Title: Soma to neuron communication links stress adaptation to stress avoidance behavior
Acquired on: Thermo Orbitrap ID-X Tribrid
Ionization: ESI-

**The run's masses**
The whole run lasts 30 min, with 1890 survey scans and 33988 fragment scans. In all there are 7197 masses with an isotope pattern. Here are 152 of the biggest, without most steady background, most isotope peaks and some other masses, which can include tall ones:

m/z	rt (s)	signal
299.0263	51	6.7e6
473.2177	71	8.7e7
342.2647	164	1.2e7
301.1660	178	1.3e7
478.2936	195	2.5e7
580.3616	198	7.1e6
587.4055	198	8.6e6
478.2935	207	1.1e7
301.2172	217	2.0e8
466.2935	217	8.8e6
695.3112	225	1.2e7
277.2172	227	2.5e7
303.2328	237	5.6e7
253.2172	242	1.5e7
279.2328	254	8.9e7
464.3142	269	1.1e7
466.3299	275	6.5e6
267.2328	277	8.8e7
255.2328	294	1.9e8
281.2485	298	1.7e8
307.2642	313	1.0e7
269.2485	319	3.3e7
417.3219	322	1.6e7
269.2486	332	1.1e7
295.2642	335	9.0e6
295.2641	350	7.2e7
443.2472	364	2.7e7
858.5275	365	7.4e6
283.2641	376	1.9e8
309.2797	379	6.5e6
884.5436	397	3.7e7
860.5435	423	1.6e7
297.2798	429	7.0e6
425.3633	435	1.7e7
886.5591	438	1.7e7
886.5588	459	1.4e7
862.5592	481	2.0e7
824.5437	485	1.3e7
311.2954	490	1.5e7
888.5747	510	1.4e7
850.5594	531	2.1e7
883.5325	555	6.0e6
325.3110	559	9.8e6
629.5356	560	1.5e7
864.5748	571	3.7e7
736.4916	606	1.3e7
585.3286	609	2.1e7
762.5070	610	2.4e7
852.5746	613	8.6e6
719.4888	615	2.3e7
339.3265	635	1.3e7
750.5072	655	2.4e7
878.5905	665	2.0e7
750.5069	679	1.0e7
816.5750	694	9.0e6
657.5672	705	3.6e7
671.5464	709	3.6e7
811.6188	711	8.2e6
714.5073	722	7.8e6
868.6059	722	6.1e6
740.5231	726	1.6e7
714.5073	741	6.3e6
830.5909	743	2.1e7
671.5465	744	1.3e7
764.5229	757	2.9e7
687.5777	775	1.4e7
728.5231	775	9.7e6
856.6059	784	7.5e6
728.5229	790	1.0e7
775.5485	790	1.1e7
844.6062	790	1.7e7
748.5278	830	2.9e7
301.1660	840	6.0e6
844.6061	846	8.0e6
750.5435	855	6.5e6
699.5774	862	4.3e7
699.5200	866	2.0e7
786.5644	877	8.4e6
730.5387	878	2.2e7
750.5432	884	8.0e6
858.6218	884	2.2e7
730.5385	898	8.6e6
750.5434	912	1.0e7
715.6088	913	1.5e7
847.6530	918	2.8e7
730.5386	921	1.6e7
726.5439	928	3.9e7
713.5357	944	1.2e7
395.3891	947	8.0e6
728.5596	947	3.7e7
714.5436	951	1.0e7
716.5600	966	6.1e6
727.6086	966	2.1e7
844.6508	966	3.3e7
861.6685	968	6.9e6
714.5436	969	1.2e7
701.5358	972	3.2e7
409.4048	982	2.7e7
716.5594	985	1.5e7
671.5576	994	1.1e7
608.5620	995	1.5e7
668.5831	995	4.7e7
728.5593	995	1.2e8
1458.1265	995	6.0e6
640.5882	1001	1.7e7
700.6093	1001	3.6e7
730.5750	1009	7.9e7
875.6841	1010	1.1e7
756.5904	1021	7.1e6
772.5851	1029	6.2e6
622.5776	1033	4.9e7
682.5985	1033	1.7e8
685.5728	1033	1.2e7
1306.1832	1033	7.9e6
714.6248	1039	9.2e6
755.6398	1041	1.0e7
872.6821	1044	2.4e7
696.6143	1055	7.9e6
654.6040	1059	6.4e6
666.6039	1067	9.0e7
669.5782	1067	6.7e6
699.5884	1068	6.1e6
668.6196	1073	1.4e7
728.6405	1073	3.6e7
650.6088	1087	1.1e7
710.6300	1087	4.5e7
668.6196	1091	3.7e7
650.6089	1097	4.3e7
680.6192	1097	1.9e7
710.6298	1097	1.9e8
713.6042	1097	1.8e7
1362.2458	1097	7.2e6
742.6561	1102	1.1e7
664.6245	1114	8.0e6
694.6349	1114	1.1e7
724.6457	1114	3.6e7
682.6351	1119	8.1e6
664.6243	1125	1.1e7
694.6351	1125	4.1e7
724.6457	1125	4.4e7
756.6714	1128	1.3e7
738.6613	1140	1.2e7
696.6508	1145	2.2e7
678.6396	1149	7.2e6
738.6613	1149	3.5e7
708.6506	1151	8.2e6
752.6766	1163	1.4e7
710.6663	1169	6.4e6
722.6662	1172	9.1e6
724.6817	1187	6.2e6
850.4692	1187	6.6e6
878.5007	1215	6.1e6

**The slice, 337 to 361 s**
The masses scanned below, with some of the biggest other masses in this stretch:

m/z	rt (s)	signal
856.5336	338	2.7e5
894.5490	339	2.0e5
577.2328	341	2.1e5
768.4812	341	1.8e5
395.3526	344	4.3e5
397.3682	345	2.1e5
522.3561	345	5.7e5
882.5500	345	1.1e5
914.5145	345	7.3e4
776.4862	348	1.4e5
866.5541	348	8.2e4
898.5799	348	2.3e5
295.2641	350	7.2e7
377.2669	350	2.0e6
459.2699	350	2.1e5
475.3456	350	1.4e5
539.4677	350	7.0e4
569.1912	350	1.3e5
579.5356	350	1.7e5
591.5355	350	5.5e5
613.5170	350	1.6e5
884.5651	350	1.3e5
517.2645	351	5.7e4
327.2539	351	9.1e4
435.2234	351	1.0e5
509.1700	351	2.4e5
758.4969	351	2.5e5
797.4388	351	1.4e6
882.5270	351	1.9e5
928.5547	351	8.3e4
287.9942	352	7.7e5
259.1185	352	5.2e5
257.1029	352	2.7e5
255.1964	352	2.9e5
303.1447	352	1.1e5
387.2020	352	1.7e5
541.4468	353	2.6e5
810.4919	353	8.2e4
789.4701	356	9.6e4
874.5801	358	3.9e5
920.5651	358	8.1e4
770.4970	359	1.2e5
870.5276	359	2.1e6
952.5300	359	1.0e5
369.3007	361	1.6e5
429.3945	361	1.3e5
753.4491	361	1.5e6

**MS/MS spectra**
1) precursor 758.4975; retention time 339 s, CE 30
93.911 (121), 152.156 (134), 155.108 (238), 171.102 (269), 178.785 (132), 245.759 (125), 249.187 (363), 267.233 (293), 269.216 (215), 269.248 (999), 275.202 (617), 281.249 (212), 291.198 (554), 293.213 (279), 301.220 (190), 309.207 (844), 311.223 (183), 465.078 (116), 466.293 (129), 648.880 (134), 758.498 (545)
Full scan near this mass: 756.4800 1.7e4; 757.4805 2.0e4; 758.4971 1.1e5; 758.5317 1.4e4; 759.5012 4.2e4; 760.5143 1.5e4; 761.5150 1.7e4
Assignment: Tentative composition C40H73NO10P-. (p = 0.77).
Fragment ions:
  155.108: C9H15O2-
  171.102: C9H15O3-
  267.233: C17H31O2-
  269.216: C19H27N-•
  269.248: C17H33O2-
  275.202: C18H27O2-
  281.249: C18H33O2-
  293.213: C18H29O3-
  309.207: C18H29O4-
  311.223: C18H31O4-
  466.293: C22H45NO7P-
  758.498: precursor

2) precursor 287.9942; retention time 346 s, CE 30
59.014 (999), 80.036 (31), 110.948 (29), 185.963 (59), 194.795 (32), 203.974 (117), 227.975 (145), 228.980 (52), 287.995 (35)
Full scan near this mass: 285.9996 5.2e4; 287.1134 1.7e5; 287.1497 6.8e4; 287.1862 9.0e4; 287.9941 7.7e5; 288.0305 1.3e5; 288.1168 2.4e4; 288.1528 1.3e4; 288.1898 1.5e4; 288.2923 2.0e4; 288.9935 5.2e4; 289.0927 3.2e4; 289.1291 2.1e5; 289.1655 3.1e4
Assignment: Formula candidates: C10H8Cl2N3O3- 0.21; C8H8N3O5P2- 0.19.

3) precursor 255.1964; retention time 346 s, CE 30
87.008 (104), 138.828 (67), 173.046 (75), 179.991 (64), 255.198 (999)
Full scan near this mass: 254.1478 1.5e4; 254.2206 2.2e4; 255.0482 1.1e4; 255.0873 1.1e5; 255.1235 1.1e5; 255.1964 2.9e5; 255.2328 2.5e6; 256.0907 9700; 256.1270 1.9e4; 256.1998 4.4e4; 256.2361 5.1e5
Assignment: Ion formula C15H27O3-; adduct and structure open. The spectrum may be mixed.

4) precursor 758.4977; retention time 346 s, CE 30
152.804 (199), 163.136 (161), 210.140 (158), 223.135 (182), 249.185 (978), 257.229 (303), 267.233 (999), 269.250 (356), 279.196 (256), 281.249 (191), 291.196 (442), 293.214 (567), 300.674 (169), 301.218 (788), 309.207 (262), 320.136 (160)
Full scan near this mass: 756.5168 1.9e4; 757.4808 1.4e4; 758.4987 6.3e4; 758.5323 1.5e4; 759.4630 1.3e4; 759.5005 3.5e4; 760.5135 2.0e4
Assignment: Tentative composition C40H73NO10P-. (p = 0.77).
Fragment ions:
  163.136: C11H17N-•
  267.233: C17H31O2-
  279.196: C17H27O3-
  281.249: C18H33O2-
  291.196: C18H27O3-
  293.214: C21H27N-•
  309.207: C18H29O4-

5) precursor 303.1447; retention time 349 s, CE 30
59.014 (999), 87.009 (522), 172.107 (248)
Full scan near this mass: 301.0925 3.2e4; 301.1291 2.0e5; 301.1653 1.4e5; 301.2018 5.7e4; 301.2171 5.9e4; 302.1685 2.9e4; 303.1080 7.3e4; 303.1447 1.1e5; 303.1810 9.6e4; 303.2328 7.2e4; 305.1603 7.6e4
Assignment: Tentative composition C14H23O7-. (p = 0.64) The spectrum may be mixed.
Fragment ions:
  59.014: C2H3O2-
  87.009: C3H3O3-

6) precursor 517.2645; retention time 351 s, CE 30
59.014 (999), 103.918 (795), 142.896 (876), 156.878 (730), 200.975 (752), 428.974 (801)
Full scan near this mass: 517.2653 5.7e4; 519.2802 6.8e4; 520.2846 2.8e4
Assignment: Tentative composition C25H41O11-. Another ion of the same compound would help confirm this. Much of the strong signal is not assigned to this ion.

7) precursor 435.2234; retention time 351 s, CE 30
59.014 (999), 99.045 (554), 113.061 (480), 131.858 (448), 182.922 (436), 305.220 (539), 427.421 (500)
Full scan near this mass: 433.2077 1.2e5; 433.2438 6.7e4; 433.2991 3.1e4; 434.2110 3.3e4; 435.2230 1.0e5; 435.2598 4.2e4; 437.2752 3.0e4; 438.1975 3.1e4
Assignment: Tentative composition C20H35O10-. This scan alone may not settle the call. (p = 0.88).
Fragment ions:
  59.014: C2H3O2-
  99.045: C5H7O2-
  113.061: C6H9O2-

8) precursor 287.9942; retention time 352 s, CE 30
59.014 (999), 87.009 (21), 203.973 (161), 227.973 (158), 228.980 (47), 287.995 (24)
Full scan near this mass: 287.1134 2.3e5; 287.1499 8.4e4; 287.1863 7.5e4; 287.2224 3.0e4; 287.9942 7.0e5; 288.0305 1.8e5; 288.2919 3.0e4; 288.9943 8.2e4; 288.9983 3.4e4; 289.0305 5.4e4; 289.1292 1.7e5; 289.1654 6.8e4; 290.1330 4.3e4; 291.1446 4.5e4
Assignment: Neutral losses: C2H4O2 to 227.973. Formula candidates: C6H11NO8PS- 0.15.

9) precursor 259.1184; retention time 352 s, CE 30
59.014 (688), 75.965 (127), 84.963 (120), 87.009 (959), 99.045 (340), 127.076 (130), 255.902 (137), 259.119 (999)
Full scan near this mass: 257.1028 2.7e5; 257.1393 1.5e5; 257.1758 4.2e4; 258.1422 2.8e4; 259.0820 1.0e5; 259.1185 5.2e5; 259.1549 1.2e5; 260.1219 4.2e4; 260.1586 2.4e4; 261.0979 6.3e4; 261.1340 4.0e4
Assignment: Ion formula C12H19O6-; adduct and structure open. (p = 1.00).
Fragment ions:
  59.014: C2H3O2-
  87.009: C3H3O3-
  99.045: C5H7O2-
  127.076: C7H11O2-
  259.119: precursor

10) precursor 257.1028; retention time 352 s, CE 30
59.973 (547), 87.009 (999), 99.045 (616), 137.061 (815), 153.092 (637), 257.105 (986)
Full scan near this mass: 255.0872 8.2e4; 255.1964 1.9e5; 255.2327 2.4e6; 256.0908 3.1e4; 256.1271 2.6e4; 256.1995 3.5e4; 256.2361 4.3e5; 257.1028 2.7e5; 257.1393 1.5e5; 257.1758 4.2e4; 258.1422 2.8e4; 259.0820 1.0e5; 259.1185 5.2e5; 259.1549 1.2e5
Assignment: Ion formula C12H17O6-; adduct and structure open. (p = 0.98).
Fragment ions:
  87.009: C3H3O3-
  99.045: C5H7O2-
  137.061: C8H9O2-
  153.092: C9H13O2-
  257.105: precursor

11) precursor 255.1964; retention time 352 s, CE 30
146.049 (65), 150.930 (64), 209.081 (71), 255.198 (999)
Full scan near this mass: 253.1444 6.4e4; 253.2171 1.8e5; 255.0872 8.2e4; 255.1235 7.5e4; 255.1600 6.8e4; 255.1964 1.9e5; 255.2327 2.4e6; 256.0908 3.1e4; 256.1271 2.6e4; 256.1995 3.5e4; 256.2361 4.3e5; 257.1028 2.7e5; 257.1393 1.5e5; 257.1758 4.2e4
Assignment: Tentative composition C15H27O3-. This scan alone may not settle the call. The spectrum may be mixed.

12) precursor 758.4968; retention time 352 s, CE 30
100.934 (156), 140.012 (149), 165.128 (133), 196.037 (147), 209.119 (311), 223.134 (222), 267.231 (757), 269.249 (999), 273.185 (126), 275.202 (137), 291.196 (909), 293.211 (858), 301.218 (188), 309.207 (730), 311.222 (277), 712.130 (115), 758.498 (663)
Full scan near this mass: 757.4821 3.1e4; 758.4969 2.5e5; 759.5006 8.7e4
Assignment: Ion C40H73NO10P-, likely [M-H]- of C40H74NO10P; structure open. (p = 0.72).
Fragment ions:
  140.012: C2H7NO4P-
  165.128: C11H17O-
  196.037: C5H11NO5P-
  209.119: C12H17O3-
  223.134: C13H19O3-
  269.249: C17H33O2-
  275.202: C18H27O2-
  291.196: C18H27O3-
  293.211: C18H29O3-
  301.218: C20H29O2-
  309.207: C18H29O4-
  311.222: C18H31O4-
  758.498: precursor

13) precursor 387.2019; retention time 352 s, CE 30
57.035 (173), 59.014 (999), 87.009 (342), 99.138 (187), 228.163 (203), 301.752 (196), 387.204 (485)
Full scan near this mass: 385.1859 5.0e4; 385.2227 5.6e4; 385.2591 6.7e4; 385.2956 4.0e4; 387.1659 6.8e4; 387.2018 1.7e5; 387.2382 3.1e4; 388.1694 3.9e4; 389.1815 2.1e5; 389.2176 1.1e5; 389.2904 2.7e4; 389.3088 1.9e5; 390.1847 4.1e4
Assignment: Ion formula C19H31O8-; adduct and structure open. (p = 0.99).
Fragment ions:
  57.035: C3H5O-
  59.014: C2H3O2-
  87.009: C3H3O3-
  387.204: precursor

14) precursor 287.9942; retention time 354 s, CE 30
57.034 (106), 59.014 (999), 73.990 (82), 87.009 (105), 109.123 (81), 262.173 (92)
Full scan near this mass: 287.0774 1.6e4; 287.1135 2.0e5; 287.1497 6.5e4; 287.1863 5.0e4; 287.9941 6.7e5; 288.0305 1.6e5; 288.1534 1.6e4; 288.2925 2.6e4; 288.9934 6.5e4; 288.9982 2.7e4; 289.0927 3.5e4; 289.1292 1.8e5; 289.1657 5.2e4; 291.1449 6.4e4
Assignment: Formula candidates: C8H8N3O5P2- 0.40; C6H11NO8PS- 0.21.

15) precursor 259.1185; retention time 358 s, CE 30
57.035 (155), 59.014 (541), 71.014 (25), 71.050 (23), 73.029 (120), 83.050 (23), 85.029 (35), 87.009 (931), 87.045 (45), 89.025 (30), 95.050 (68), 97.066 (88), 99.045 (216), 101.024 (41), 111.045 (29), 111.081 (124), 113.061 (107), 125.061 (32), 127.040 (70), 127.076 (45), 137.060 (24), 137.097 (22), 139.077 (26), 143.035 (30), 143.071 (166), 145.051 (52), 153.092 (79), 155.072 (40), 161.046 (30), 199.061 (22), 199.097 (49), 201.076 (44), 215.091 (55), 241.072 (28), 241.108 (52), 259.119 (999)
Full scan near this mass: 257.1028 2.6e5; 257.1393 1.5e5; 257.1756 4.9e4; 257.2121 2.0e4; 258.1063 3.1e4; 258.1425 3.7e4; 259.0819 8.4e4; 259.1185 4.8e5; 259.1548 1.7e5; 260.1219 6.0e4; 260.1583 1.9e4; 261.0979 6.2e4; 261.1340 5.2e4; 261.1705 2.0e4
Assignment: Ion formula C12H19O6-; adduct and structure open. (p = 1.00).
Fragment ions:
  57.035: C3H5O-
  59.014: C2H3O2-
  73.029: C3H5O2-
  87.009: C3H3O3-
  87.045: C4H7O2-
  95.050: C6H7O-
  97.066: C6H9O-
  99.045: C5H7O2-
  101.024: C4H5O3-
  111.081: C7H11O-
  113.061: C6H9O2-
  127.040: C6H7O3-
  127.076: C7H11O2-
  143.071: C7H11O3-
  145.051: C6H9O4-
  153.092: C9H13O2-
  155.072: C8H11O3-
  199.097: C10H15O4- (loss of C2H4O2)
  201.076: C9H13O5- (loss of C3H6O)
  215.091: C10H15O5- (loss of C2H4O)
  241.108: C12H17O5- (loss of H2O)
  259.119: precursor

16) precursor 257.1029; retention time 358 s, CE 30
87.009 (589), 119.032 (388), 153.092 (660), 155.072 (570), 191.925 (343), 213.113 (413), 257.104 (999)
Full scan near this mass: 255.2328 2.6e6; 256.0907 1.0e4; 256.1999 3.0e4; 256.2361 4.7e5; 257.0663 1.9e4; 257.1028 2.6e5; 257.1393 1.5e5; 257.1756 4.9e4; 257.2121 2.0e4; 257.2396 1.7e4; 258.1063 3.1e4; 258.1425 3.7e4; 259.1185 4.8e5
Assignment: Ion formula C12H17O6-; adduct and structure open. (p = 0.99).
Fragment ions:
  87.009: C3H3O3-
  153.092: C9H13O2-
  155.072: C8H11O3-
  213.113: C11H17O4- (loss of CO2)
  257.104: precursor

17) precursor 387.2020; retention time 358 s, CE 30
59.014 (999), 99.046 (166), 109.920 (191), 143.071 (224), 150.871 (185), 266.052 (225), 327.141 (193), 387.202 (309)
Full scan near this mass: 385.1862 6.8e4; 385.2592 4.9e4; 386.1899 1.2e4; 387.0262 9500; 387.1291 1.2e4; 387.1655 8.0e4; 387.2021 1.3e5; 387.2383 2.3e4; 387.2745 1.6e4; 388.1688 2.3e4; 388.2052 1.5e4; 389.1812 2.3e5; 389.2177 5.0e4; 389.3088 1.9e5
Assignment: Tentative composition C19H31O8-. (p = 0.65) The spectrum may be mixed.
Fragment ions:
  59.014: C2H3O2-
  99.046: C5H7O2-
  143.071: C7H11O3-
  387.202: precursor

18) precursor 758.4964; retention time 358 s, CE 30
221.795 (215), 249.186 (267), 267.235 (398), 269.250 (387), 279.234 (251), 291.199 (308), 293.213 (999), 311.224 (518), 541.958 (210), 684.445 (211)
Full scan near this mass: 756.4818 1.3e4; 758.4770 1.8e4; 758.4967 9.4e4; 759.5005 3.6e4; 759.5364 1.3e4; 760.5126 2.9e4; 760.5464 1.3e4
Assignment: Tentative composition C40H73NO10P-.

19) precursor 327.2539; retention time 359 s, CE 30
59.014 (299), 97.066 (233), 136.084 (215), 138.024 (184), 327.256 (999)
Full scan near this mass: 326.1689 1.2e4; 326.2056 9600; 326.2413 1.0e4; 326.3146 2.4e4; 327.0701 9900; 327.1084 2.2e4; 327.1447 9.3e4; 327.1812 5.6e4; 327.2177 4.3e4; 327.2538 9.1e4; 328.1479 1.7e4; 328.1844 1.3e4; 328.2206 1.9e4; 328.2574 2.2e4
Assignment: Ion formula C19H35O4-; adduct and structure open. (p = 0.96).
Fragment ions:
  59.014: C2H3O2-
  97.066: C6H9O-
  327.256: precursor

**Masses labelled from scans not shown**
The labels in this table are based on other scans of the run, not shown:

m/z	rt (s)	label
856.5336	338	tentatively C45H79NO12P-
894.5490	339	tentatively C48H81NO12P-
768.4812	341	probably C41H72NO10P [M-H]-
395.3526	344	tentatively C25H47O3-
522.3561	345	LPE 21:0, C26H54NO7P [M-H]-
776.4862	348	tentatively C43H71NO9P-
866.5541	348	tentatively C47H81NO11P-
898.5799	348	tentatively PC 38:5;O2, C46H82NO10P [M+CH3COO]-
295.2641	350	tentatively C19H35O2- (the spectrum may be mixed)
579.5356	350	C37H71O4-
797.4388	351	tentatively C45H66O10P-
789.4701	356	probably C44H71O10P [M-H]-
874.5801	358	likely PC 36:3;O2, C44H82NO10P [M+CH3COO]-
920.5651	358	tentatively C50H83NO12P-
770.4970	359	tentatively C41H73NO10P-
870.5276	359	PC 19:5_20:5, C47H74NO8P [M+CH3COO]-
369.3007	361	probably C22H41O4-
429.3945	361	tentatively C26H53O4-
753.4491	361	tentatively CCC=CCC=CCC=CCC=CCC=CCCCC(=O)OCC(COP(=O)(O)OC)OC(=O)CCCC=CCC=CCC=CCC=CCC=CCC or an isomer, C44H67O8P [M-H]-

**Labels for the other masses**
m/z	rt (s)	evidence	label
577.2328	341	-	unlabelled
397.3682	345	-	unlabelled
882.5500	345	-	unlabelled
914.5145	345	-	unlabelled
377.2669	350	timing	probably [M-H+CH3COONa]- of the molecule that gives 295.2641 (tentatively C19H36O2)
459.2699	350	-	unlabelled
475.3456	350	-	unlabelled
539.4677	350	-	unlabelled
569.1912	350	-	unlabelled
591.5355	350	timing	probably [2M-H]- of the molecule that gives 295.2641 (tentatively C19H36O2)
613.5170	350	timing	probably [2M+Na-2H]- of the molecule that gives 295.2641 (tentatively C19H36O2)
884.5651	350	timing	probably [M+HCOO]- of the molecule that gives 898.5799 (tentatively PC 38:5;O2)
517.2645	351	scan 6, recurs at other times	tentatively C25H41O11- (the spectrum may be mixed) (perhaps background, or a peak's tail)
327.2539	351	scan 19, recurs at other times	C19H35O4- (perhaps background, or a peak's tail)
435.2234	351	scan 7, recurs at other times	tentatively C20H35O10- (perhaps background, or a peak's tail)
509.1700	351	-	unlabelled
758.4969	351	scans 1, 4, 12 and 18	probably C40H74NO10P [M-H]-
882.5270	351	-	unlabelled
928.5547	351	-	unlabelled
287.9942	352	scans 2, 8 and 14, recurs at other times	unlabelled (perhaps background, or a peak's tail)
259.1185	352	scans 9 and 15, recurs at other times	C12H19O6- (perhaps background, or a peak's tail)
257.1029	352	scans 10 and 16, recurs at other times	C12H17O6- (perhaps background, or a peak's tail)
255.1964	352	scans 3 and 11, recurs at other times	probably C15H27O3- (the spectrum may be mixed) (perhaps background, or a peak's tail)
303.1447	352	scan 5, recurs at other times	tentatively C14H23O7- (the spectrum may be mixed) (perhaps background, or a peak's tail)
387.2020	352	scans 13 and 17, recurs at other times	C19H31O8- (perhaps background, or a peak's tail)
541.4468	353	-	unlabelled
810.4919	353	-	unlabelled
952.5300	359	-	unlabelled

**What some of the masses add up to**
- At 348 s, 2 masses probably come from one molecule, tentatively PC 38:5;O2 (C46H82NO10P): 898.5799 [M+CH3COO]- and 884.5651 [M+HCOO]-.
- At 350 s, 4 masses probably come from one molecule, C19H36O2: 295.2641 [M-H]-, 377.2669 [M-H+CH3COONa]-, 591.5355 [2M-H]- and 613.5170 [2M+Na-2H]-.